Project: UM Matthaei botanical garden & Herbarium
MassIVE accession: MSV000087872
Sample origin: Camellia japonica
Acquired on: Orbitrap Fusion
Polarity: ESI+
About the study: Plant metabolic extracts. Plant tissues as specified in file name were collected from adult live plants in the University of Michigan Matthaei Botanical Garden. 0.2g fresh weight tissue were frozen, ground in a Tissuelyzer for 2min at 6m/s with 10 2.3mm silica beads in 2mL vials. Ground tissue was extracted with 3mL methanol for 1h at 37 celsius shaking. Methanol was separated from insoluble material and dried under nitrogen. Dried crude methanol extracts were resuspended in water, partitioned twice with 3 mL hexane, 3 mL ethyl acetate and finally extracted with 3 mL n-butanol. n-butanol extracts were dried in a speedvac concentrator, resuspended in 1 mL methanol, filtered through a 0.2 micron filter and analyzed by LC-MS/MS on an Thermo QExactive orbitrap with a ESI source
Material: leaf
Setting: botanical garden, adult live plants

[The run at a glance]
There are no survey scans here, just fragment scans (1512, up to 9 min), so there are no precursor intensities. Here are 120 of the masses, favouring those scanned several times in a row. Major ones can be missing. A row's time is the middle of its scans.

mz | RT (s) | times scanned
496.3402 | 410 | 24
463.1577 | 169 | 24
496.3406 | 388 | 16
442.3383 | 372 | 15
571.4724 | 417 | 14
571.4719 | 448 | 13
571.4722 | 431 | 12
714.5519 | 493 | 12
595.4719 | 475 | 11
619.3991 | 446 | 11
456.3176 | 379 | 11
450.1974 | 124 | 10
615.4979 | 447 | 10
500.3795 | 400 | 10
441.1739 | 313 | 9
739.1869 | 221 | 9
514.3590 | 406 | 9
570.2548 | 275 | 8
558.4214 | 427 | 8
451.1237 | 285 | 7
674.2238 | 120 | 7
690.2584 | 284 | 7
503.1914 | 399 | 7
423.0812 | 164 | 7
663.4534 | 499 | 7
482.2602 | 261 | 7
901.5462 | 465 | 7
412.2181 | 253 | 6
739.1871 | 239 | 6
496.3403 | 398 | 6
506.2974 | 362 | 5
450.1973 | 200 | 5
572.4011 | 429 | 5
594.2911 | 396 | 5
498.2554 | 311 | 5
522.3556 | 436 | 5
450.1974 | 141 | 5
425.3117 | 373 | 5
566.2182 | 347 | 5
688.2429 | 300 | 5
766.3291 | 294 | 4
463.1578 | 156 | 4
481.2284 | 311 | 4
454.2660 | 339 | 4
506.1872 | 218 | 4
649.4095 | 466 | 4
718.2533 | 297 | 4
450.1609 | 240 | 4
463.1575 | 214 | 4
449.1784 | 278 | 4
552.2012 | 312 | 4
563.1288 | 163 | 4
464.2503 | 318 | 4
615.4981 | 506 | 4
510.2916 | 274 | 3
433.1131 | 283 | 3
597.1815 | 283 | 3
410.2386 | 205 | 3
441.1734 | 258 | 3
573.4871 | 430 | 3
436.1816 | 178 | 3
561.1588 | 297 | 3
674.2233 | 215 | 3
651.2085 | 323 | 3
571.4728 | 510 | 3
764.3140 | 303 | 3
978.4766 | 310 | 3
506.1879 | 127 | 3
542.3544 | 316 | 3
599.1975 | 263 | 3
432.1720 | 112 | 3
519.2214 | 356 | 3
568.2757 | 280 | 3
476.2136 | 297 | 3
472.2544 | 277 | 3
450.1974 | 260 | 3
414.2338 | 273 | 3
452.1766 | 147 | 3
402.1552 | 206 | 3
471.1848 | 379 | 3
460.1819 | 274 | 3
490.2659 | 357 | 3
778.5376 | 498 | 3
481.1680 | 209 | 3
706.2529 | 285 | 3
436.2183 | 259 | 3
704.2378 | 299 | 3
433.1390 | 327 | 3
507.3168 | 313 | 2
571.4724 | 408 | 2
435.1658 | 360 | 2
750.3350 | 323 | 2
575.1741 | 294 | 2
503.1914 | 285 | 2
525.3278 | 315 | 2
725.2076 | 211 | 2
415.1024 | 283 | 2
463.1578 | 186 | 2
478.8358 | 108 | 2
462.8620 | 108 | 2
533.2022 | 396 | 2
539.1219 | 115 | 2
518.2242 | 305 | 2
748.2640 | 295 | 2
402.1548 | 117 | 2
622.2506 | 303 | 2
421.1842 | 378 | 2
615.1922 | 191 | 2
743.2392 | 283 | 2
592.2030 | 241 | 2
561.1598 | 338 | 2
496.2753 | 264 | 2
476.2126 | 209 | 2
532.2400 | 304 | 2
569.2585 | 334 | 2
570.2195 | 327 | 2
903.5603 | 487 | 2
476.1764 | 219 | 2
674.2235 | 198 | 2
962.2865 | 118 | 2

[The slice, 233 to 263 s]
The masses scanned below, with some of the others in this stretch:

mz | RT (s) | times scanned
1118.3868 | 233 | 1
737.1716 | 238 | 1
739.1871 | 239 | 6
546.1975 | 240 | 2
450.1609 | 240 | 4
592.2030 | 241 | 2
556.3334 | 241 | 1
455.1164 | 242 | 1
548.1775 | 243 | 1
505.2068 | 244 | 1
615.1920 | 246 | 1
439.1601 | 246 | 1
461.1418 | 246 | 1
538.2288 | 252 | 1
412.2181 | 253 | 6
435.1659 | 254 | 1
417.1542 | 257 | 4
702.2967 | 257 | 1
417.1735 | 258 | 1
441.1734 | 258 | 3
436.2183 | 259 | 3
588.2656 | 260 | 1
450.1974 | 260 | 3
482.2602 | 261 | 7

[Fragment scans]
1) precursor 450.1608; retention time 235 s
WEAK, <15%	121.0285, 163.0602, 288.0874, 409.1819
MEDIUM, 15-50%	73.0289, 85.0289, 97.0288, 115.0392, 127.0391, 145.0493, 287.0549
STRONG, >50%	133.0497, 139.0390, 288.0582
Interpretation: Likely formula C18H24O12 ([M+NH4]+, ion C18H28NO12+). (p = 0.95).
Fragment ions:
288.0874 = C15H14NO5+
287.0549 = C15H11O6+
163.0602 = C6H11O5+
145.0493 = C6H9O4+
139.0390 = C7H7O3+
133.0497 = C5H9O4+
127.0391 = C6H7O3+
121.0285 = C7H5O2+
115.0392 = C5H7O3+
97.0288 = C5H5O2+
85.0289 = C4H5O2+
73.0289 = C3H5O2+
Candidates for C18H24O12 [M+NH4]+, with the chance of each:
O=C(O)c1ccccc1OC1OC(COC2OCC(O)C(O)C2O)C(O)C(O)C1O (in silico) 0.05
O=C(O)c1ccc(OC2OC(COC3OCC(O)C(O)C3O)C(O)C(O)C2O)cc1 (in silico) 0.04
O=C(OC1OC(COC2OCC(O)C(O)C2O)C(O)C(O)C1O)c1ccc(O)cc1 (in silico) 0.03
O=C(OC1OC(COC2OCC(O)C(O)C2O)C(O)C(O)C1O)c1ccccc1O (in silico) 0.03
not listed 0.85

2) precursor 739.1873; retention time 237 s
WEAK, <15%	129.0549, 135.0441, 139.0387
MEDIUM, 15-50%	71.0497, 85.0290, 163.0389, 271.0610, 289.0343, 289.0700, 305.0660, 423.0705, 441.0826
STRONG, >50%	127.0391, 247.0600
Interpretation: Likely formula C36H34O17 ([M+H]+, ion C36H35O17+). (p = 0.99). Class: Flavonoids.
Fragment ions:
441.0826 = C22H17O10+
423.0705 = C22H15O9+
305.0660 = C15H13O7+
289.0700 = C15H13O6+
289.0343 = C14H9O7+
271.0610 = C15H11O5+
247.0600 = C13H11O5+
163.0389 = C9H7O3+
139.0387 = C7H7O3+
135.0441 = C8H7O2+
129.0549 = C6H9O3+
127.0391 = C6H7O3+
85.0290 = C4H5O2+
71.0497 = C4H7O+
Candidates for C36H34O17 [M+H]+, with the chance of each:
CC1OC(OC2C(=O)c3c(O)cc(O)c(C4c5c(O)cc(O)cc5OC(c5ccc(O)c(O)c5)C4O)c3OC2c2ccc(O)c(O)c2)C(O)C(O)C1O (in silico) 0.09
CC1OC(OC2C(c3ccc(O)c(O)c3)Oc3cc(O)cc(O)c3C2c2c(O)cc(O)c3c2OC(c2ccc(O)c(O)c2)C(O)C3=O)C(O)C(O)C1O (in silico) 0.04
not listed 0.87

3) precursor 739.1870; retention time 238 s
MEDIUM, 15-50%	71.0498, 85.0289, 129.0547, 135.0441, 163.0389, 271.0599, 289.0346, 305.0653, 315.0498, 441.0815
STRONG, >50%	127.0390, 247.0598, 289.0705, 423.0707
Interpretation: Likely formula C36H34O17 ([M+H]+, ion C36H35O17+). (p = 1.00).
Fragment ions:
441.0815 = C22H17O10+
423.0707 = C22H15O9+
315.0498 = C16H11O7+
305.0653 = C15H13O7+
289.0705 = C15H13O6+
289.0346 = C14H9O7+
271.0599 = C15H11O5+
247.0598 = C13H11O5+
163.0389 = C9H7O3+
135.0441 = C8H7O2+
129.0547 = C6H9O3+
127.0390 = C6H7O3+
85.0289 = C4H5O2+
71.0498 = C4H7O+
Candidates for C36H34O17 [M+H]+, with the chance of each:
CC1OC(OC2C(=O)c3c(O)cc(O)c(C4c5c(O)cc(O)cc5OC(c5ccc(O)c(O)c5)C4O)c3OC2c2ccc(O)c(O)c2)C(O)C(O)C1O (in silico) 0.09
CC1OC(OC2C(c3ccc(O)c(O)c3)Oc3cc(O)cc(O)c3C2c2c(O)cc(O)c3c2OC(c2ccc(O)c(O)c2)C(O)C3=O)C(O)C(O)C1O (in silico) 0.04
not listed 0.87

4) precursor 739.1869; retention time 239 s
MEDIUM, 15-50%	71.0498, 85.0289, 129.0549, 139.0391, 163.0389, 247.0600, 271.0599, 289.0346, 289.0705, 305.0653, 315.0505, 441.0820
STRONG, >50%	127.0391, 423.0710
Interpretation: Likely formula C36H34O17 ([M+H]+, ion C36H35O17+). (p = 1.00).
Fragment ions:
441.0820 = C22H17O10+
423.0710 = C22H15O9+
315.0505 = C16H11O7+
305.0653 = C15H13O7+
289.0705 = C15H13O6+
289.0346 = C14H9O7+
271.0599 = C15H11O5+
247.0600 = C13H11O5+
163.0389 = C9H7O3+
139.0391 = C7H7O3+
129.0549 = C6H9O3+
127.0391 = C6H7O3+
85.0289 = C4H5O2+
71.0498 = C4H7O+
Candidates for C36H34O17 [M+H]+, with the chance of each:
CC1OC(OC2C(=O)c3c(O)cc(O)c(C4c5c(O)cc(O)cc5OC(c5ccc(O)c(O)c5)C4O)c3OC2c2ccc(O)c(O)c2)C(O)C(O)C1O (in silico) 0.09
CC1OC(OC2C(c3ccc(O)c(O)c3)Oc3cc(O)cc(O)c3C2c2c(O)cc(O)c3c2OC(c2ccc(O)c(O)c2)C(O)C3=O)C(O)C(O)C1O (in silico) 0.04
not listed 0.87

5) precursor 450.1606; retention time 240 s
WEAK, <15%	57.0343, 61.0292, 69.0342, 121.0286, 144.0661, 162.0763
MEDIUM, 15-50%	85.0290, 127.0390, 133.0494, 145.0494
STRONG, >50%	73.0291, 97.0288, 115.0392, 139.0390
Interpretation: Likely formula C18H24O12 ([M+NH4]+, ion C18H28NO12+). (p = 1.00).
Fragment ions:
162.0763 = C6H12NO4+
145.0494 = C6H9O4+
139.0390 = C7H7O3+
133.0494 = C5H9O4+
127.0390 = C6H7O3+
121.0286 = C7H5O2+
115.0392 = C5H7O3+
97.0288 = C5H5O2+
85.0290 = C4H5O2+
73.0291 = C3H5O2+
69.0342 = C4H5O+
61.0292 = C2H5O2+
57.0343 = C3H5O+
Candidates for C18H24O12 [M+NH4]+, with the chance of each:
O=C(O)c1ccccc1OC1OC(COC2OCC(O)C(O)C2O)C(O)C(O)C1O (in silico) 0.05
O=C(O)c1ccc(OC2OC(COC3OCC(O)C(O)C3O)C(O)C(O)C2O)cc1 (in silico) 0.04
O=C(OC1OC(COC2OCC(O)C(O)C2O)C(O)C(O)C1O)c1ccc(O)cc1 (in silico) 0.03
O=C(OC1OC(COC2OCC(O)C(O)C2O)C(O)C(O)C1O)c1ccccc1O (in silico) 0.03
not listed 0.85

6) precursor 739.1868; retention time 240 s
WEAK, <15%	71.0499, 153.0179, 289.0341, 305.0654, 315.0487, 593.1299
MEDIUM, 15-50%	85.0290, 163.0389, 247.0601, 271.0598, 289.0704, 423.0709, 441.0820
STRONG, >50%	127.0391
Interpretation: Likely formula C36H34O17 ([M+H]+, ion C36H35O17+). (p = 1.00).
Fragment ions:
593.1299 = C30H25O13+
441.0820 = C22H17O10+
423.0709 = C22H15O9+
305.0654 = C15H13O7+
289.0704 = C15H13O6+
289.0341 = C14H9O7+
271.0598 = C15H11O5+
247.0601 = C13H11O5+
163.0389 = C9H7O3+
153.0179 = C7H5O4+
127.0391 = C6H7O3+
85.0290 = C4H5O2+
71.0499 = C4H7O+
Candidates for C36H34O17 [M+H]+, with the chance of each:
CC1OC(OC2C(=O)c3c(O)cc(O)c(C4c5c(O)cc(O)cc5OC(c5ccc(O)c(O)c5)C4O)c3OC2c2ccc(O)c(O)c2)C(O)C(O)C1O (in silico) 0.09
CC1OC(OC2C(c3ccc(O)c(O)c3)Oc3cc(O)cc(O)c3C2c2c(O)cc(O)c3c2OC(c2ccc(O)c(O)c2)C(O)C3=O)C(O)C(O)C1O (in silico) 0.04
not listed 0.87

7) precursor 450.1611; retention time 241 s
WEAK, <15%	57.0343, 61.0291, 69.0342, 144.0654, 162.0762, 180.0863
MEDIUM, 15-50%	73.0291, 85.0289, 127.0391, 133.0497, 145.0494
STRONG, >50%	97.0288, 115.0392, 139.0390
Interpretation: Likely formula C18H24O12 ([M+NH4]+, ion C18H28NO12+). (p = 1.00).
Fragment ions:
180.0863 = C6H14NO5+
162.0762 = C6H12NO4+
145.0494 = C6H9O4+
139.0390 = C7H7O3+
133.0497 = C5H9O4+
127.0391 = C6H7O3+
115.0392 = C5H7O3+
97.0288 = C5H5O2+
85.0289 = C4H5O2+
73.0291 = C3H5O2+
69.0342 = C4H5O+
61.0291 = C2H5O2+
57.0343 = C3H5O+
Candidates for C18H24O12 [M+NH4]+, with the chance of each:
O=C(O)c1ccccc1OC1OC(COC2OCC(O)C(O)C2O)C(O)C(O)C1O (in silico) 0.05
O=C(O)c1ccc(OC2OC(COC3OCC(O)C(O)C3O)C(O)C(O)C2O)cc1 (in silico) 0.04
O=C(OC1OC(COC2OCC(O)C(O)C2O)C(O)C(O)C1O)c1ccc(O)cc1 (in silico) 0.03
O=C(OC1OC(COC2OCC(O)C(O)C2O)C(O)C(O)C1O)c1ccccc1O (in silico) 0.03
not listed 0.85

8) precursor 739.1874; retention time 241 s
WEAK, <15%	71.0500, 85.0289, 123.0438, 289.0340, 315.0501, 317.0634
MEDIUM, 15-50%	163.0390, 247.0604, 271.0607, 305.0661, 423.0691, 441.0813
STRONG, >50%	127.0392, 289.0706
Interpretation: Likely formula C36H34O17 ([M+H]+, ion C36H35O17+). (p = 0.99). Class: Flavonoids.
Fragment ions:
441.0813 = C22H17O10+
315.0501 = C16H11O7+
305.0661 = C15H13O7+
289.0706 = C15H13O6+
289.0340 = C14H9O7+
271.0607 = C15H11O5+
247.0604 = C13H11O5+
163.0390 = C9H7O3+
127.0392 = C6H7O3+
123.0438 = C7H7O2+
85.0289 = C4H5O2+
71.0500 = C4H7O+
Candidates for C36H34O17 [M+H]+, with the chance of each:
CC1OC(OC2C(=O)c3c(O)cc(O)c(C4c5c(O)cc(O)cc5OC(c5ccc(O)c(O)c5)C4O)c3OC2c2ccc(O)c(O)c2)C(O)C(O)C1O (in silico) 0.09
CC1OC(OC2C(c3ccc(O)c(O)c3)Oc3cc(O)cc(O)c3C2c2c(O)cc(O)c3c2OC(c2ccc(O)c(O)c2)C(O)C3=O)C(O)C(O)C1O (in silico) 0.04
not listed 0.87

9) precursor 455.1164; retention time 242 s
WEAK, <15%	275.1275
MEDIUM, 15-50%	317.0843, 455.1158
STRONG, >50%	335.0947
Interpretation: Comes out with scan 1, and the two masses fit one molecule, C18H24O12, as [M+NH4]+ there and [M+Na]+ here. That would make the ion C18H24NaO12+.
Fragment ions:
455.1158 = precursor
335.0947 = C11H20NaO10+
317.0843 = C11H18NaO9+
275.1275 = C16H19O4+

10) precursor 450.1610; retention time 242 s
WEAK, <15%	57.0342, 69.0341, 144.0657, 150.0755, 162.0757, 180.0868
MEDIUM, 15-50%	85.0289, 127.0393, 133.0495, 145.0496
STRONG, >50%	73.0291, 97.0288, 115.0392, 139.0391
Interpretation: Likely formula C18H24O12 ([M+NH4]+, ion C18H28NO12+). (p = 1.00).
Fragment ions:
180.0868 = C6H14NO5+
162.0757 = C6H12NO4+
150.0755 = C5H12NO4+
145.0496 = C6H9O4+
139.0391 = C7H7O3+
133.0495 = C5H9O4+
127.0393 = C6H7O3+
115.0392 = C5H7O3+
97.0288 = C5H5O2+
85.0289 = C4H5O2+
73.0291 = C3H5O2+
69.0341 = C4H5O+
57.0342 = C3H5O+
Candidates for C18H24O12 [M+NH4]+, with the chance of each:
O=C(O)c1ccccc1OC1OC(COC2OCC(O)C(O)C2O)C(O)C(O)C1O (in silico) 0.05
O=C(O)c1ccc(OC2OC(COC3OCC(O)C(O)C3O)C(O)C(O)C2O)cc1 (in silico) 0.04
O=C(OC1OC(COC2OCC(O)C(O)C2O)C(O)C(O)C1O)c1ccc(O)cc1 (in silico) 0.03
O=C(OC1OC(COC2OCC(O)C(O)C2O)C(O)C(O)C1O)c1ccccc1O (in silico) 0.03
not listed 0.85

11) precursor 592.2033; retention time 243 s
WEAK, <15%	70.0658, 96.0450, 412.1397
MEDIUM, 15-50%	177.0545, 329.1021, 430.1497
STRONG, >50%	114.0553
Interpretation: Ion formula probably C28H34NO13+. (p = 0.75).
Fragment ions:
430.1497 = C22H24NO8+
412.1397 = C22H22NO7+
329.1021 = C18H17O6+
177.0545 = C10H9O3+
114.0553 = C5H8NO2+
96.0450 = C5H6NO+
70.0658 = C4H8N+

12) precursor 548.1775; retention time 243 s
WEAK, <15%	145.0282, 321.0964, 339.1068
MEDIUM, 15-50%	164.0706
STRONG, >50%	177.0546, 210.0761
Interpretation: Tentatively COC(=O)C1Cc2cc(O)c(OC3OC(CO)C(O)C(O)C3O)cc2N1C(=O)C=Cc1ccc(O)c(OC)c1 or a related isomer (C26H29NO12, [M+H]+). (p = 0.51).
Fragment ions:
339.1068 = C16H19O8+
321.0964 = C16H17O7+
210.0761 = C10H12NO4+
177.0546 = C10H9O3+
164.0706 = C9H10NO2+
145.0282 = C9H5O2+

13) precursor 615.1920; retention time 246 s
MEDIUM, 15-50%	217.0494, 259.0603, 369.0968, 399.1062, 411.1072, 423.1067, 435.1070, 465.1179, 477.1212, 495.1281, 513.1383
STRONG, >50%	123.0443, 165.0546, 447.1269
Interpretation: Likely formula C27H34O16 ([M+H]+, ion C27H35O16+). (p = 0.99).
Fragment ions:
513.1383 = C26H25O11+
495.1281 = C26H23O10+
465.1179 = C25H21O9+
435.1070 = C24H19O8+
259.0603 = C14H11O5+
217.0494 = C12H9O4+
165.0546 = C9H9O3+
123.0443 = C7H7O2+
Candidates for C27H34O16 [M+H]+, with the chance of each:
O=C(CCc1ccc(O)c(O)c1)c1c(O)c(C2OC(CO)C(O)C(O)C2O)c(O)c(C2OC(CO)C(O)C(O)C2O)c1O (in silico) 0.13
OCC1OC(c2c(O)c3c(c(C4OC(CO)C(O)C(O)C4O)c2O)OC(c2ccc(O)c(O)c2)C(O)C3)C(O)C(O)C1O 0.10
not listed 0.77

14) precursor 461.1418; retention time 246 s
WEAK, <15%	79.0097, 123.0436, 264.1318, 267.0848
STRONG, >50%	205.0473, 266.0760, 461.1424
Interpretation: Likely formula C21H26O10 ([M+Na]+, ion C21H26NaO10+). (p = 0.88).
Fragment ions:
461.1424 = precursor
267.0848 = C11H16NaO6+
266.0760 = C11H15NaO6+•
205.0473 = C9H10NaO4+
123.0436 = C7H7O2+
Candidates for C21H26O10 [M+Na]+, with the chance of each:
COc1cc(C(=O)C(CO)Oc2c(OC)cc(C(O)C(O)CO)cc2OC)ccc1O (in silico) 0.23
not listed 0.77

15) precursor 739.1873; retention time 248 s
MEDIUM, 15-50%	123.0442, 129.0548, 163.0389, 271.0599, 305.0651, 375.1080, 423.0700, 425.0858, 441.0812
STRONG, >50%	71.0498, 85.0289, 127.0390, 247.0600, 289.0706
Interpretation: Likely formula C36H34O17 ([M+H]+, ion C36H35O17+). (p = 0.98).
Fragment ions:
441.0812 = C22H17O10+
425.0858 = C22H17O9+
423.0700 = C22H15O9+
375.1080 = C19H19O8+
305.0651 = C15H13O7+
289.0706 = C15H13O6+
271.0599 = C15H11O5+
247.0600 = C13H11O5+
163.0389 = C9H7O3+
129.0548 = C6H9O3+
127.0390 = C6H7O3+
123.0442 = C7H7O2+
85.0289 = C4H5O2+
71.0498 = C4H7O+
Candidates for C36H34O17 [M+H]+, with the chance of each:
CC1OC(OC2C(=O)c3c(O)cc(O)c(C4c5c(O)cc(O)cc5OC(c5ccc(O)c(O)c5)C4O)c3OC2c2ccc(O)c(O)c2)C(O)C(O)C1O (in silico) 0.09
CC1OC(OC2C(c3ccc(O)c(O)c3)Oc3cc(O)cc(O)c3C2c2c(O)cc(O)c3c2OC(c2ccc(O)c(O)c2)C(O)C3=O)C(O)C(O)C1O (in silico) 0.04
not listed 0.87

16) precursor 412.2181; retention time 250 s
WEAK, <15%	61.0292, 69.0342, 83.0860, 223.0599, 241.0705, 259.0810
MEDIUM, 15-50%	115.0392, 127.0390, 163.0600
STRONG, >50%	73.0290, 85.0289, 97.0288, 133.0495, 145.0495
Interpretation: Level 2: 3-Hexenylvicianoside | C17H30O10 | [M+NH4]+ | CCC=CCCOC1OC(COC2OCC(O)C(O)C2O)C(O)C(O)C1O A positional isomer or stereoisomer could give the same spectrum.
Fragment ions:
223.0599 = C11H11O5+
163.0600 = C6H11O5+
145.0495 = C6H9O4+
133.0495 = C5H9O4+
127.0390 = C6H7O3+
115.0392 = C5H7O3+
97.0288 = C5H5O2+
85.0289 = C4H5O2+
83.0860 = C6H11+
73.0290 = C3H5O2+
69.0342 = C4H5O+
61.0292 = C2H5O2+

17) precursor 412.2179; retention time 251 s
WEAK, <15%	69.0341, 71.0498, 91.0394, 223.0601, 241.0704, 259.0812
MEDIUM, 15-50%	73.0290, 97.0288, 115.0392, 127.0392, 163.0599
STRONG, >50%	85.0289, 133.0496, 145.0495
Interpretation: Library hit: 3-Hexenylvicianoside; C17H30O10; [M+NH4]+; CCC=CCCOC1OC(COC2OCC(O)C(O)C2O)C(O)C(O)C1O. Isomers are not excluded.
Fragment ions:
223.0601 = C11H11O5+
163.0599 = C6H11O5+
145.0495 = C6H9O4+
133.0496 = C5H9O4+
127.0392 = C6H7O3+
115.0392 = C5H7O3+
97.0288 = C5H5O2+
91.0394 = C3H7O3+
85.0289 = C4H5O2+
73.0290 = C3H5O2+
71.0498 = C4H7O+
69.0341 = C4H5O+

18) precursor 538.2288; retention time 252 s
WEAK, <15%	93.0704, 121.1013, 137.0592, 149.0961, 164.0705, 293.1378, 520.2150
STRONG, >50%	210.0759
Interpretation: Ion formula probably C26H36NO11+. (p = 0.87).
Fragment ions:
293.1378 = C16H21O5+
210.0759 = C10H12NO4+
164.0705 = C9H10NO2+
149.0961 = C10H13O+
137.0592 = C8H9O2+
121.1013 = C9H13+
93.0704 = C7H9+

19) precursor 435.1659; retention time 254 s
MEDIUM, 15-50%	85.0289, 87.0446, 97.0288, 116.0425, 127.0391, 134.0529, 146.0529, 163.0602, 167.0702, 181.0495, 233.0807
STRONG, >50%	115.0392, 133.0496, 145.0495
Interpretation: Likely formula C22H26O9 ([M+H]+, ion C22H27O9+). A better scan would help confirm this. (p = 0.73).
Fragment ions:
233.0807 = C13H13O4+
181.0495 = C9H9O4+
167.0702 = C9H11O3+
163.0602 = C6H11O5+
145.0495 = C6H9O4+
133.0496 = C5H9O4+
127.0391 = C6H7O3+
115.0392 = C5H7O3+
97.0288 = C5H5O2+
87.0446 = C4H7O2+
85.0289 = C4H5O2+
Candidates for C22H26O9 [M+H]+, with the chance of each:
Ciwujiatone, COc1cc(C(=O)C2COC(c3cc(OC)c(O)c(OC)c3)C2CO)cc(OC)c1O 0.32
not listed 0.68

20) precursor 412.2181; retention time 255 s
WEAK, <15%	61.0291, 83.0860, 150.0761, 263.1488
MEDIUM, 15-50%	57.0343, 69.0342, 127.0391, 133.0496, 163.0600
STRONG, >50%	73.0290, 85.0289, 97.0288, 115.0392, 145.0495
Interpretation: C17H30O10, seen as [M+NH4]+. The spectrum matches 3-Hexenylvicianoside, CCC=CCCOC1OC(COC2OCC(O)C(O)C2O)C(O)C(O)C1O (MSI level 2). No standard was run, so an isomer is possible.
Fragment ions:
263.1488 = C12H23O6+
163.0600 = C6H11O5+
150.0761 = C5H12NO4+
145.0495 = C6H9O4+
133.0496 = C5H9O4+
127.0391 = C6H7O3+
115.0392 = C5H7O3+
97.0288 = C5H5O2+
85.0289 = C4H5O2+
83.0860 = C6H11+
73.0290 = C3H5O2+
69.0342 = C4H5O+
61.0291 = C2H5O2+
57.0343 = C3H5O+

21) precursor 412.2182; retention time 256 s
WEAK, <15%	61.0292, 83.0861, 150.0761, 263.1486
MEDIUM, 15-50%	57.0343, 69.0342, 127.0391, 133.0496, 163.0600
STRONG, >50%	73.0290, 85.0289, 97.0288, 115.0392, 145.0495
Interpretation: Neutral formula C17H30O10 ([M+NH4]+); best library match 3-Hexenylvicianoside, SMILES CCC=CCCOC1OC(COC2OCC(O)C(O)C2O)C(O)C(O)C1O. Regioisomers cannot be ruled out by MS2.
Fragment ions:
263.1486 = C12H23O6+
163.0600 = C6H11O5+
150.0761 = C5H12NO4+
145.0495 = C6H9O4+
133.0496 = C5H9O4+
127.0391 = C6H7O3+
115.0392 = C5H7O3+
97.0288 = C5H5O2+
85.0289 = C4H5O2+
83.0861 = C6H11+
73.0290 = C3H5O2+
69.0342 = C4H5O+
61.0292 = C2H5O2+
57.0343 = C3H5O+

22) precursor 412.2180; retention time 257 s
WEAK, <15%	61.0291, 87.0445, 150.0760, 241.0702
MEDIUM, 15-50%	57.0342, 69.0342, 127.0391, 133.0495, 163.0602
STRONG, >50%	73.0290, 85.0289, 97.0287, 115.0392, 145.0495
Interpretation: Neutral formula C17H30O10 ([M+NH4]+); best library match 3-Hexenylvicianoside, SMILES CCC=CCCOC1OC(COC2OCC(O)C(O)C2O)C(O)C(O)C1O. Stereochemistry is not determined.
Fragment ions:
163.0602 = C6H11O5+
150.0760 = C5H12NO4+
145.0495 = C6H9O4+
133.0495 = C5H9O4+
127.0391 = C6H7O3+
115.0392 = C5H7O3+
97.0287 = C5H5O2+
85.0289 = C4H5O2+
73.0290 = C3H5O2+
69.0342 = C4H5O+
61.0291 = C2H5O2+
57.0342 = C3H5O+

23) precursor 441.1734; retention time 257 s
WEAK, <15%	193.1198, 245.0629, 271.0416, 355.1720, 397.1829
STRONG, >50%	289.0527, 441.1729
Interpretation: Likely formula C19H30O10 ([M+Na]+, ion C19H30NaO10+). (p = 0.97).
Fragment ions:
441.1729 = precursor
397.1829 = C18H30NaO8+ loss of CO2
355.1720 = C16H28NaO7+ loss of C3H2O3
289.0527 = C9H14NaO9+
271.0416 = C9H12NaO8+
245.0629 = C8H14NaO7+
193.1198 = C10H18NaO2+
Candidates for C19H30O10 [M+Na]+, with the chance of each:
CC(C)C1=CC(OC2OC(COC(=O)CC(=O)O)C(O)C(O)C2O)C(C)(O)CC1 0.17
C=CC(C)(O)CCC=C(C)COC1OC(COC(=O)CC(=O)O)C(O)C(O)C1O (in silico) 0.05
not listed 0.78

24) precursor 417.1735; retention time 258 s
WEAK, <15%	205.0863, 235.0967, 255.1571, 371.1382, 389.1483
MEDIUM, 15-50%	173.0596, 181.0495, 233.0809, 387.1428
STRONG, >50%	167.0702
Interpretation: Elutes with scan 16, and the two masses fit one molecule, C17H30O10, as [M+NH4]+ there and [M+Na]+ here. From this scan alone: Formula: undetermined. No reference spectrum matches.

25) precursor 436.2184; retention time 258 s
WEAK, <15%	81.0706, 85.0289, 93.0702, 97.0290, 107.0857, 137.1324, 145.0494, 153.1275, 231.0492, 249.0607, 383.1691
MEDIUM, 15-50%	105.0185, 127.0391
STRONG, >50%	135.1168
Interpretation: Appears at about the same time as scan 23, and the two masses fit one molecule, C19H30O10, as [M+Na]+ there and [M+NH4]+ here. So this ion is probably C19H34NO10+.
Fragment ions:
383.1691 = C19H27O8+ loss of 2 H2O + NH3
249.0607 = C9H13O8+
231.0492 = C9H11O7+
153.1275 = C10H17O+
145.0494 = C6H9O4+
137.1324 = C10H17+
135.1168 = C10H15+
127.0391 = C6H7O3+
107.0857 = C8H11+
97.0290 = C5H5O2+
93.0702 = C7H9+
85.0289 = C4H5O2+
81.0706 = C6H9+

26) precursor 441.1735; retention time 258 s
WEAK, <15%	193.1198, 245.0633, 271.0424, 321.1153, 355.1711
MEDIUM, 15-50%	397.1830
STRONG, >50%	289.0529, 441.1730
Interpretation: Likely formula C19H30O10 ([M+Na]+, ion C19H30NaO10+). (p = 0.97).
Fragment ions:
441.1730 = precursor
397.1830 = C18H30NaO8+ loss of CO2
321.1153 = C11H22NaO9+
289.0529 = C9H14NaO9+
271.0424 = C9H12NaO8+
245.0633 = C8H14NaO7+
193.1198 = C10H18NaO2+
Candidates for C19H30O10 [M+Na]+, with the chance of each:
CC(C)C1=CC(OC2OC(COC(=O)CC(=O)O)C(O)C(O)C2O)C(C)(O)CC1 0.17
C=CC(C)(O)CCC=C(C)COC1OC(COC(=O)CC(=O)O)C(O)C(O)C1O (in silico) 0.05
not listed 0.78

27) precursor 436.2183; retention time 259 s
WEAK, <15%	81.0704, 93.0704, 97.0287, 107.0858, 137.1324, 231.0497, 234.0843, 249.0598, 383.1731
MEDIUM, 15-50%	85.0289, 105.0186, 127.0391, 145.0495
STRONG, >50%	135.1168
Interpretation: Appears at about the same time as scan 23, and together they fit one molecule, C19H30O10, as [M+Na]+ there and [M+NH4]+ here. That would make the ion C19H34NO10+.
Fragment ions:
249.0598 = C9H13O8+
231.0497 = C9H11O7+
145.0495 = C6H9O4+
137.1324 = C10H17+
135.1168 = C10H15+
127.0391 = C6H7O3+
107.0858 = C8H11+
97.0287 = C5H5O2+
93.0704 = C7H9+
85.0289 = C4H5O2+
81.0704 = C6H9+

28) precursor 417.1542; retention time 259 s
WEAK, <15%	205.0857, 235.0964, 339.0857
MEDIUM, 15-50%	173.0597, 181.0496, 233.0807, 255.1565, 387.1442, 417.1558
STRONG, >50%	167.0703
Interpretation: Ion formula C22H25O8+; adduct and structure open. (p = 0.99). Class: Furanoid lignans.
Fragment ions:
417.1558 = precursor
387.1442 = C21H23O7+ loss of CH2O
339.0857 = C19H15O6+
235.0964 = C13H15O4+
233.0807 = C13H13O4+
205.0857 = C12H13O3+
181.0496 = C9H9O4+
173.0597 = C11H9O2+
167.0703 = C9H11O3+
Candidates for C22H26O9 [M+H-H2O]+, with the chance of each:
Ciwujiatone, COc1cc(C(=O)C2COC(c3cc(OC)c(O)c(OC)c3)C2CO)cc(OC)c1O 0.17
not listed 0.83

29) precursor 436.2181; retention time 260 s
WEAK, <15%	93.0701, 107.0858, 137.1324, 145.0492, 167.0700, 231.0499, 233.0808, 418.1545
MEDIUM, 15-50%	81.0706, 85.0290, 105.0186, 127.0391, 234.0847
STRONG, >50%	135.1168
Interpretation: Appears at about the same time as scan 23, and the two masses fit one molecule, C19H30O10, as [M+Na]+ there and [M+NH4]+ here. The ion is then C19H34NO10+.
Fragment ions:
233.0808 = C13H13O4+
231.0499 = C9H11O7+
167.0700 = C9H11O3+
145.0492 = C6H9O4+
137.1324 = C10H17+
135.1168 = C10H15+
127.0391 = C6H7O3+
107.0858 = C8H11+
105.0186 = C3H5O4+
93.0701 = C7H9+
85.0290 = C4H5O2+
81.0706 = C6H9+

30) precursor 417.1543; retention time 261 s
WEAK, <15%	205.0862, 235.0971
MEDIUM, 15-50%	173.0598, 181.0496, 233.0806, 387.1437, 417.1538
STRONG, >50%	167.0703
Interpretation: Ion formula C22H25O8+; adduct and structure open. (p = 0.99).
Fragment ions:
417.1538 = precursor
387.1437 = C21H23O7+ loss of CH2O
235.0971 = C13H15O4+
233.0806 = C13H13O4+
205.0862 = C12H13O3+
181.0496 = C9H9O4+
173.0598 = C11H9O2+
167.0703 = C9H11O3+
Candidates for C22H26O9 [M+H-H2O]+, with the chance of each:
Ciwujiatone, COc1cc(C(=O)C2COC(c3cc(OC)c(O)c(OC)c3)C2CO)cc(OC)c1O 0.18
not listed 0.82

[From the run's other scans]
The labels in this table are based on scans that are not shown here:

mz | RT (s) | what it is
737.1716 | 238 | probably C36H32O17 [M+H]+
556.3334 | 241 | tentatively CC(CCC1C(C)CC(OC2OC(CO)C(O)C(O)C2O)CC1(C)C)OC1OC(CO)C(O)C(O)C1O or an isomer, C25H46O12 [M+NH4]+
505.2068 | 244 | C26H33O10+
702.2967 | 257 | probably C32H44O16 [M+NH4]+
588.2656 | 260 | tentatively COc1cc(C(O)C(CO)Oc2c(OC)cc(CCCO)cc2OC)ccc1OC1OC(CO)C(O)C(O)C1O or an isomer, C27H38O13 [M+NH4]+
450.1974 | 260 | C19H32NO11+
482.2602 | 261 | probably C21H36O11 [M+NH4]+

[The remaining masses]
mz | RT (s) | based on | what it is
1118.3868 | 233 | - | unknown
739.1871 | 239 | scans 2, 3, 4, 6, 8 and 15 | probably C36H34O17 [M+H]+
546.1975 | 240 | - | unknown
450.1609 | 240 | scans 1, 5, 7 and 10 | probably C18H24O12 [M+NH4]+
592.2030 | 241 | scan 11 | tentatively C28H34NO13+
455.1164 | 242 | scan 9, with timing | probably [M+Na]+ of the molecule that gives 450.1609 (C18H24O12)
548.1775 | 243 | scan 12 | tentatively COC(=O)C1Cc2cc(O)c(OC3OC(CO)C(O)C(O)C3O)cc2N1C(=O)C=Cc1ccc(O)c(OC)c1 or an isomer, C26H29NO12 [M+H]+
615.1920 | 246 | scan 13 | probably C27H34O16 [M+H]+
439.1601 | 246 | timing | probably [M+H]+ of the molecule that gives 461.1418 (C21H26O10)
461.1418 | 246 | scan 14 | probably C21H26O10 [M+Na]+
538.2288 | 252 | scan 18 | tentatively C26H36NO11+
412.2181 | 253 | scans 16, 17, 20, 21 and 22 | putatively 3-Hexenylvicianoside or an isomer, C17H30O10 [M+NH4]+
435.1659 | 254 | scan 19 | probably C22H26O9 [M+H]+
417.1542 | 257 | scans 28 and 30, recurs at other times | C22H25O8+ (perhaps background, or a peak's tail)
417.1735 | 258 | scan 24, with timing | probably [M+Na]+ of the molecule that gives 412.2181 (putatively 3-Hexenylvicianoside or an isomer)
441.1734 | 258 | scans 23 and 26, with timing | probably [M+Na]+ of the molecule that gives 436.2183 (C19H30O10)
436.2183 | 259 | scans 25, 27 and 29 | probably C19H30O10 [M+NH4]+

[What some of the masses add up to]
- At 240 s, 2 masses probably come from one molecule, C18H24O12: 450.1609 [M+NH4]+ and 455.1164 [M+Na]+.
- At 246 s, 2 masses probably come from one molecule, C21H26O10: 461.1418 [M+Na]+ and 439.1601 [M+H]+.
- At 253 s, 2 masses probably come from one molecule, putatively 3-Hexenylvicianoside or an isomer (C17H30O10): 412.2181 [M+NH4]+ and 417.1735 [M+Na]+.
- At 259 s, 2 masses probably come from one molecule, C19H30O10: 436.2183 [M+NH4]+ and 441.1734 [M+Na]+.